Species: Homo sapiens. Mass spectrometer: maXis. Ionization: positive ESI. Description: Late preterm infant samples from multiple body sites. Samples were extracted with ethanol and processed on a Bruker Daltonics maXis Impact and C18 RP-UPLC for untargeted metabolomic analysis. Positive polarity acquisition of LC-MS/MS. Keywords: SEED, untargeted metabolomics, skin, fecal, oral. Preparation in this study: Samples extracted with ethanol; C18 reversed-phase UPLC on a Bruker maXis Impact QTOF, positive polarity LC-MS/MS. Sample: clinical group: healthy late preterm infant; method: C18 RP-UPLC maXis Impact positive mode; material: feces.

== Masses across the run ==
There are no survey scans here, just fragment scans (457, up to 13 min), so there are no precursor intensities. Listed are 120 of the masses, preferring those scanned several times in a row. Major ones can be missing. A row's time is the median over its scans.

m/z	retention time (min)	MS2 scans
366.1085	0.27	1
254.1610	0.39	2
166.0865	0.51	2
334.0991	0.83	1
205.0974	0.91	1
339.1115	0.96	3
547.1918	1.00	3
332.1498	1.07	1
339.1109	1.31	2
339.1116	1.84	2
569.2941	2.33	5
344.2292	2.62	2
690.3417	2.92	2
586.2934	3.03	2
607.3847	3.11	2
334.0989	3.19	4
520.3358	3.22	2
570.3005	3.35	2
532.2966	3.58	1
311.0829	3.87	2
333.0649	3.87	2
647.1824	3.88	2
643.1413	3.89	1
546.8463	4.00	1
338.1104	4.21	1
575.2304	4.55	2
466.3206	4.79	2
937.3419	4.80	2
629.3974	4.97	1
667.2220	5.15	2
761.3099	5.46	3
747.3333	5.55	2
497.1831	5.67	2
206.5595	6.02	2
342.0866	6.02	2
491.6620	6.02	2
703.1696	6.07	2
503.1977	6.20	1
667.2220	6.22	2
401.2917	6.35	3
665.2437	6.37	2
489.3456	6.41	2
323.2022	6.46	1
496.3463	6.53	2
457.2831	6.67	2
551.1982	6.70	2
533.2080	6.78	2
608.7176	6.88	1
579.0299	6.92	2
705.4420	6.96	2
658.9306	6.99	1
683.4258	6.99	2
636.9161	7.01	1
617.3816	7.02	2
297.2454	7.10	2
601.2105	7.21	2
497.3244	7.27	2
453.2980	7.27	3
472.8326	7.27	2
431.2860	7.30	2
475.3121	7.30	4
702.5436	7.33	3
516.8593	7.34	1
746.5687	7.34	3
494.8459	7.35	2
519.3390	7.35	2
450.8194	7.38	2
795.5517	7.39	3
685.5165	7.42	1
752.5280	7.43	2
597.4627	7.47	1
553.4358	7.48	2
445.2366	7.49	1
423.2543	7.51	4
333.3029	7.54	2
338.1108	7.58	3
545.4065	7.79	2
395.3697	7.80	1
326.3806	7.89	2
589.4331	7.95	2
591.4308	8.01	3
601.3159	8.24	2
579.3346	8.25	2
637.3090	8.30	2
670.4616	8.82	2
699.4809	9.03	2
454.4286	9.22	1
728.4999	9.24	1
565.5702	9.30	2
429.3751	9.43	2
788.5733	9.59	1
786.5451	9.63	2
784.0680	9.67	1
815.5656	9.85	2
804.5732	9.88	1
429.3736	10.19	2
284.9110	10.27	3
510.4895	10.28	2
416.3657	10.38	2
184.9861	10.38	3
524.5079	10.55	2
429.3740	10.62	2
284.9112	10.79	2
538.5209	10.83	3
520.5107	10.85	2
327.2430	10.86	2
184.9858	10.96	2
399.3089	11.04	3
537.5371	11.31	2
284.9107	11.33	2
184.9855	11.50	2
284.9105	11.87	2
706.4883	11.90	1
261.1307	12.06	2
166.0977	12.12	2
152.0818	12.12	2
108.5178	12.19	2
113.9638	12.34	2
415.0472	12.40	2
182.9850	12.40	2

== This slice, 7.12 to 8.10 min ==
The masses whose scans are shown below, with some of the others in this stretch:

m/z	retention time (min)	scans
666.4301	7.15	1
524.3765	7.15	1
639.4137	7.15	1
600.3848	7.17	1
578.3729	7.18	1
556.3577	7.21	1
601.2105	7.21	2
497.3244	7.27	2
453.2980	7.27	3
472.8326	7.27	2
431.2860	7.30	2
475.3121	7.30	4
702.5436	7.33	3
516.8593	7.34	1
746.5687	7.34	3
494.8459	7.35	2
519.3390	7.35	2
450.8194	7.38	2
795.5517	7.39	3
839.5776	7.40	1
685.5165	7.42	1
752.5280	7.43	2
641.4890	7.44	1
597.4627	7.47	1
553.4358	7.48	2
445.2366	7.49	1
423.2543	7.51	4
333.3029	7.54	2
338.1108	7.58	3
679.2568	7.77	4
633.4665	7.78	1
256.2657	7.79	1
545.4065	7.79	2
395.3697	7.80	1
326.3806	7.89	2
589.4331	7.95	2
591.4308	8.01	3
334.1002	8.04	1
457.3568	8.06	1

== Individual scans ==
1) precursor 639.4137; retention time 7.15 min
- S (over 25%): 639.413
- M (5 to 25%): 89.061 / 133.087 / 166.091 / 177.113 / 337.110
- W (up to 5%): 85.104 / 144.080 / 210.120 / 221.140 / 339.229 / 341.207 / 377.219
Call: Tentatively Nonoxynol-9, CCCCCCCCCc1ccc(OCCOCCOCCOCCOCCOCCOCCOCCOCCO)cc1 (C33H60O10, [M+Na]+). This scan alone may not settle the call. (p = 0.57).
Possible structures for C33H60O10 [M+Na]+ (probability):
  Nonoxynol-9, CCCCCCCCCc1ccc(OCCOCCOCCOCCOCCOCCOCCOCCOCCO)cc1 0.57
  CCC(C)CC(C)(CC)c1ccc(OCCOCCOCCOCCOCCOCCOCCOCCOCCO)cc1 0.04
  something else 0.39
Fragment ions:
  m/z 639.413 C33H60NaO10+ precursor
  m/z 221.140 C10H21O5+
  m/z 177.113 C8H17O4+
  m/z 133.087 C6H13O3+
  m/z 89.061 C4H9O2+

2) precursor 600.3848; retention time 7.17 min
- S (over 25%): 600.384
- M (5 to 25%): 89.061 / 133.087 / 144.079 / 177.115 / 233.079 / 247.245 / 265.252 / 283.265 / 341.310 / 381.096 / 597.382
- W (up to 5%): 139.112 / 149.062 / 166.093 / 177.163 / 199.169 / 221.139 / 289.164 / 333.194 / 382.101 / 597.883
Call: Fragments with one fitting formula: 89.061 C4H9O2+.

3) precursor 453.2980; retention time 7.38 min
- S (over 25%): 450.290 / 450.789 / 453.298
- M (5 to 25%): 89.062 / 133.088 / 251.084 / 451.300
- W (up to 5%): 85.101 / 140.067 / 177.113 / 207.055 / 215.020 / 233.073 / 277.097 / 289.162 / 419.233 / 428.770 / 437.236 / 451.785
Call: Best ion formula, uncertain: C27H42NaO4+. This ion alone may not settle the call.

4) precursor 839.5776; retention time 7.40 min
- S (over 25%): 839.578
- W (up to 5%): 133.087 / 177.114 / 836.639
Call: Best ion formula, uncertain: C41H84NaO15+. This scan alone may not settle the call. (p = 0.70).
Possible structures for C41H84O15 [M+Na]+ (probability):
  CCCCCCCCCCCCCOCCOCCOCCOCCOCCOCCOCCOCCOCCOCCOCCOCCOCCOCCO 0.29
  CC(C)CCCCCCCCCCOCCOCCOCCOCCOCCOCCOCCOCCOCCOCCOCCOCCOCCOCCO 0.03
  something else 0.68
Fragment ions:
  m/z 839.578 C41H84NaO15+ precursor
  m/z 177.114 C8H17O4+
  m/z 133.087 C6H13O3+

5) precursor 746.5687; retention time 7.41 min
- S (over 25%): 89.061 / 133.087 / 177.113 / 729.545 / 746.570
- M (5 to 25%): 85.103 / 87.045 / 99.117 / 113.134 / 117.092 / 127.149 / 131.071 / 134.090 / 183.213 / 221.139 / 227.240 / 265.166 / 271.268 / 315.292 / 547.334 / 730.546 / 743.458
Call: C37H80NO13+; most likely C37H76O13 as [M+NH4]+. No structure assigned. (p = 0.78). Class: Organooxygen compounds. This scan alone may not settle the call.
Possible structures for C37H76O13 [M+NH4]+ (probability):
  CCCCCCCCCCCCCOCCOCCOCCOCCOCCOCCOCCOCCOCCOCCOCCOCCO 0.32
  something else 0.68
Fragment ions:
  m/z 746.570 C37H80NO13+ precursor
  m/z 729.545 C37H77O13+ (NH3 lost)
  m/z 547.334 C24H51O13+
  m/z 315.292 C19H39O3+
  m/z 265.166 C12H25O6+
  m/z 227.240 C15H31O+
  m/z 221.139 C10H21O5+
  m/z 183.213 C13H27+
  m/z 177.113 C8H17O4+
  m/z 133.087 C6H13O3+
  m/z 131.071 C6H11O3+
  m/z 127.149 C9H19+
  m/z 117.092 C6H13O2+
  m/z 113.134 C8H17+
  m/z 99.117 C7H15+
  m/z 89.061 C4H9O2+
  m/z 87.045 C4H7O2+
  m/z 85.103 C6H13+

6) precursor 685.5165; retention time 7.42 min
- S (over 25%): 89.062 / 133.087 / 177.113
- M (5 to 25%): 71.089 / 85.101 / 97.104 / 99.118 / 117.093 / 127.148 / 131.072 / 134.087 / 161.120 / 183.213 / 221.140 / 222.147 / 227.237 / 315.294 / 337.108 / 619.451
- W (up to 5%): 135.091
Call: C35H73O12+; most likely C35H72O12 as [M+H]+. No structure assigned. (p = 0.88). Class: Organooxygen compounds.
Possible structures for C35H72O12 [M+H]+ (probability):
  CCCCCCCCCCCCCOCCOCCOCCOCCOCCOCCOCCOCCOCCOCCOCCO 0.42
  CC(C)CCCCCCCCCCOCCOCCOCCOCCOCCOCCOCCOCCOCCOCCOCCO 0.05
  something else 0.53
Fragment ions:
  m/z 619.451 C33H63O10+
  m/z 315.294 C19H39O3+
  m/z 227.237 C15H31O+
  m/z 221.140 C10H21O5+
  m/z 183.213 C13H27+
  m/z 177.113 C8H17O4+
  m/z 133.087 C6H13O3+
  m/z 131.072 C6H11O3+
  m/z 127.148 C9H19+
  m/z 117.093 C6H13O2+
  m/z 99.118 C7H15+
  m/z 89.062 C4H9O2+
  m/z 85.101 C6H13+

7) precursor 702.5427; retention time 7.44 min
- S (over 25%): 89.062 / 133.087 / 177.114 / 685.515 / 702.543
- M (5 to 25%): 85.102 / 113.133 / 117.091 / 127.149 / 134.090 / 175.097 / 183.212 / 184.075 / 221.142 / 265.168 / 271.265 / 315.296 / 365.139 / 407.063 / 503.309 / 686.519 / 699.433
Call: [M+NH4]+ of C35H72O12; a weak lead is CCCCCCCCCCCCCOCCOCCOCCOCCOCCOCCOCCOCCOCCOCCOCCO or something close to it. (p = 0.51). Class: Organooxygen compounds.
Possible structures for C35H72O12 [M+NH4]+ (probability):
  CCCCCCCCCCCCCOCCOCCOCCOCCOCCOCCOCCOCCOCCOCCOCCO 0.41
  CC(C)CCCCCCCCCCOCCOCCOCCOCCOCCOCCOCCOCCOCCOCCOCCO 0.07
  something else 0.52
Fragment ions:
  m/z 702.543 C35H76NO12+ precursor
  m/z 685.515 C35H73O12+ (NH3 lost)
  m/z 503.309 C22H47O12+
  m/z 271.265 C17H35O2+
  m/z 184.075 C12H10NO+
  m/z 183.212 C13H27+
  m/z 177.114 C8H17O4+
  m/z 175.097 C8H15O4+
  m/z 133.087 C6H13O3+
  m/z 127.149 C9H19+
  m/z 117.091 C6H13O2+
  m/z 113.133 C8H17+
  m/z 89.062 C4H9O2+
  m/z 85.102 C6H13+

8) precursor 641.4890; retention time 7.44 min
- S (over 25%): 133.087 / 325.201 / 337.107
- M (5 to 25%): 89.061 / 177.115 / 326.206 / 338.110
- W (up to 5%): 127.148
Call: Ion formula C33H69O11+; adduct and structure open. (p = 0.91). Class: Organooxygen compounds. This scan alone may not settle the call.
Fragment ions:
  m/z 325.201 C18H29O5+
  m/z 177.115 C8H17O4+
  m/z 133.087 C6H13O3+
  m/z 127.148 C9H19+
  m/z 89.061 C4H9O2+

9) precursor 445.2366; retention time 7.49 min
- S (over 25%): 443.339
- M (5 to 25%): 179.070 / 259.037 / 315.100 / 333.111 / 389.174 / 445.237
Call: Best ion formula, uncertain: C20H39NaO7P+. This scan alone may not settle the call. Much of the strong signal is not assigned to this ion.

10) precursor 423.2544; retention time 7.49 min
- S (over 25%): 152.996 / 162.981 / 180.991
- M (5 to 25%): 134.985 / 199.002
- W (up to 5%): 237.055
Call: Tentatively dibutyl 2-dibutoxyphosphorylbutanedioate, CCCCOC(=O)CC(C(=O)OCCCC)P(=O)(OCCCC)OCCCC (C20H39O7P, [M+H]+). This scan alone may not settle the call. (p = 0.56).
Possible structures for C20H39O7P [M+H]+ (probability):
  dibutyl 2-dibutoxyphosphorylbutanedioate, CCCCOC(=O)CC(C(=O)OCCCC)P(=O)(OCCCC)OCCCC 0.56
  something else 0.44
Fragment ions:
  m/z 237.055 C8H14O6P+
  m/z 180.991 C4H6O6P+
  m/z 162.981 C4H4O5P+
  m/z 152.996 C3H6O5P+
  m/z 134.985 C3H4O4P+

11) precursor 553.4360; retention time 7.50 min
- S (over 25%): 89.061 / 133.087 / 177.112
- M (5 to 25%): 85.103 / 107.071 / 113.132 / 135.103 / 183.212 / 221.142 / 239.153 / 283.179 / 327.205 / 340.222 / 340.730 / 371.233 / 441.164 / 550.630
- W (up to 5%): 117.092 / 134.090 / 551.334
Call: C29H61O9+; most likely C29H60O9 as [M+H]+. No structure assigned. (p = 0.83). Class: Organooxygen compounds. This scan alone may not settle the call.
Possible structures for C29H60O9 [M+H]+ (probability):
  CCCCCCCCCCCCCOCCOCCOCCOCCOCCOCCOCCOCCO 0.19
  something else 0.81
Fragment ions:
  m/z 371.233 C16H35O9+
  m/z 327.205 C14H31O8+
  m/z 283.179 C12H27O7+
  m/z 221.142 C10H21O5+
  m/z 183.212 C13H27+
  m/z 177.112 C8H17O4+
  m/z 135.103 C6H15O3+
  m/z 133.087 C6H13O3+
  m/z 117.092 C6H13O2+
  m/z 113.132 C8H17+
  m/z 107.071 C4H11O3+
  m/z 89.061 C4H9O2+
  m/z 85.103 C6H13+

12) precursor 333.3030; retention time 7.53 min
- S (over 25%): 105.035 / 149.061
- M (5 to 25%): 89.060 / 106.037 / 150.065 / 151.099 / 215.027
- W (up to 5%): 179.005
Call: Best ion formula, uncertain: C19H41O4+. This scan alone may not settle the call.

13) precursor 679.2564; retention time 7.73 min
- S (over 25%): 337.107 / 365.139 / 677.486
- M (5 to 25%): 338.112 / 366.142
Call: Formula candidates: C33H43O15+, score 0.25; C40H39O10+, score 0.08.

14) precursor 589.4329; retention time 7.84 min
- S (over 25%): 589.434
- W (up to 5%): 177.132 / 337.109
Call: Ion formula C30H62NaO9+; adduct and structure open. This ion alone may not settle the call.

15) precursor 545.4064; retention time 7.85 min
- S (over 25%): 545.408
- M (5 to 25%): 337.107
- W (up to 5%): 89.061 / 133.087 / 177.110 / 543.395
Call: Best ion formula, uncertain: C28H58NaO8+. This ion alone may not settle the call.

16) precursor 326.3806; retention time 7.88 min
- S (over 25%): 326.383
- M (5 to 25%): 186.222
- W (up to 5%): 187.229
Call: [M]+ of C22H48N; a weak lead is Didecyl-dimethylammonium, CCCCCCCCCC[N+](C)(C)CCCCCCCCCC or something close to it. (p = 0.62). Class: Organonitrogen compounds. This scan alone may not settle the call.
Fragment ions:
  m/z 326.383 C22H48N+ precursor
  m/z 186.222 C12H28N+

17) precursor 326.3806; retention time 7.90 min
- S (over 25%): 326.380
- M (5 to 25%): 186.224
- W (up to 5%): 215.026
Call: [M]+ of C22H48N; a weak lead is Didecyl-dimethylammonium, CCCCCCCCCC[N+](C)(C)CCCCCCCCCC or something close to it. (p = 0.67). Class: Organonitrogen compounds. This scan alone may not settle the call.
Fragment ions:
  m/z 326.380 C22H48N+ precursor
  m/z 186.224 C12H28N+

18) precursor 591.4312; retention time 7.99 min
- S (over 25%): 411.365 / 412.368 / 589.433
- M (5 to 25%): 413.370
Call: Best ion formula, uncertain: C35H59O7+. This scan alone may not settle the call. (p = 0.68).
Possible structures for C35H58O7 [M+H]+ (probability):
  CCC(CCC(C)C1CCC2C3C(=O)C=C4CC(OC5OC(CO)C(O)C(O)C5O)CCC4(C)C3CCC12C)C(C)C 0.18
  something else 0.82
Fragment ions:
  m/z 411.365 C29H47O+

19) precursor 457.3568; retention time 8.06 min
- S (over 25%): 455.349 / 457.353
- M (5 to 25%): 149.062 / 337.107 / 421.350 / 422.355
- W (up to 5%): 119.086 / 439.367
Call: Best ion formula, uncertain: C30H47O3+. What was isolated is the M+2 isotope of that ion. (p = 0.56)

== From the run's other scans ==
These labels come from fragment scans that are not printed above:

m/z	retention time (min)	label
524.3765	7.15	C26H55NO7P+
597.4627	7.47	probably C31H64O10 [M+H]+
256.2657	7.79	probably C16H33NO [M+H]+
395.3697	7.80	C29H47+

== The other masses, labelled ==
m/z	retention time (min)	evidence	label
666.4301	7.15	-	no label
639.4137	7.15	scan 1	tentatively Nonoxynol-9, C33H60O10 [M+Na]+, usually a lab contaminant
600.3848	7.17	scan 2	no label
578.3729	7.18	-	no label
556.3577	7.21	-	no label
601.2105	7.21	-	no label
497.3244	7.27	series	probably a PEG-type polymer or detergent, in a series with steps of C2H4O
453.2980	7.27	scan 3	tentatively C27H42NaO4+, in a PEG-type series, so probably a contaminant
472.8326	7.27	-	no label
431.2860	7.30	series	probably a PEG-type polymer or detergent, in a series with steps of C2H4O
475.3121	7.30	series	probably a PEG-type polymer or detergent, in a series with steps of C2H4O
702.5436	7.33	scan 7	tentatively CCCCCCCCCCCCCOCCOCCOCCOCCOCCOCCOCCOCCOCCOCCOCCO or an isomer, C35H72O12 [M+NH4]+, usually a lab contaminant
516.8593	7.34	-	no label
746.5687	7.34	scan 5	probably C37H76O13 [M+NH4]+
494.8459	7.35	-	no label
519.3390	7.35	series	probably a PEG-type polymer or detergent, in a series with steps of C2H4O
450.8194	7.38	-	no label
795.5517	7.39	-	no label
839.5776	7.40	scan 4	tentatively C41H84NaO15+
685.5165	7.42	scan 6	probably C35H72O12 [M+H]+
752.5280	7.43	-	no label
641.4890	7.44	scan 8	probably C33H69O11+
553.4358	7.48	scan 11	probably C29H60O9 [M+H]+
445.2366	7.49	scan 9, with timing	probably [M+Na]+ of the molecule that gives 423.2543 (tentatively dibutyl 2-dibutoxyphosphorylbutanedioate), usually a lab contaminant
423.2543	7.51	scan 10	tentatively dibutyl 2-dibutoxyphosphorylbutanedioate, C20H39O7P [M+H]+, usually a lab contaminant
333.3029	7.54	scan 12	tentatively C19H41O4+
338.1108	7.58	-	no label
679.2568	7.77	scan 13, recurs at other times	no label (perhaps background, or a peak's tail)
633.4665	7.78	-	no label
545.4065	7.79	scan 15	tentatively C28H58NaO8+
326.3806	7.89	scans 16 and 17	tentatively Didecyl-dimethylammonium or an isomer, C22H48N [M]+, usually a lab contaminant
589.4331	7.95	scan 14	probably C30H62NaO9+
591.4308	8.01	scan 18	tentatively C35H59O7+
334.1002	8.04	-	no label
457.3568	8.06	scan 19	perhaps an isotope peak of C30H47O3+

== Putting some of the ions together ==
- At 7.51 min, 2 masses probably come from one molecule, tentatively dibutyl 2-dibutoxyphosphorylbutanedioate (C20H39O7P), usually a lab contaminant: 423.2543 [M+H]+ and 445.2366 [M+Na]+.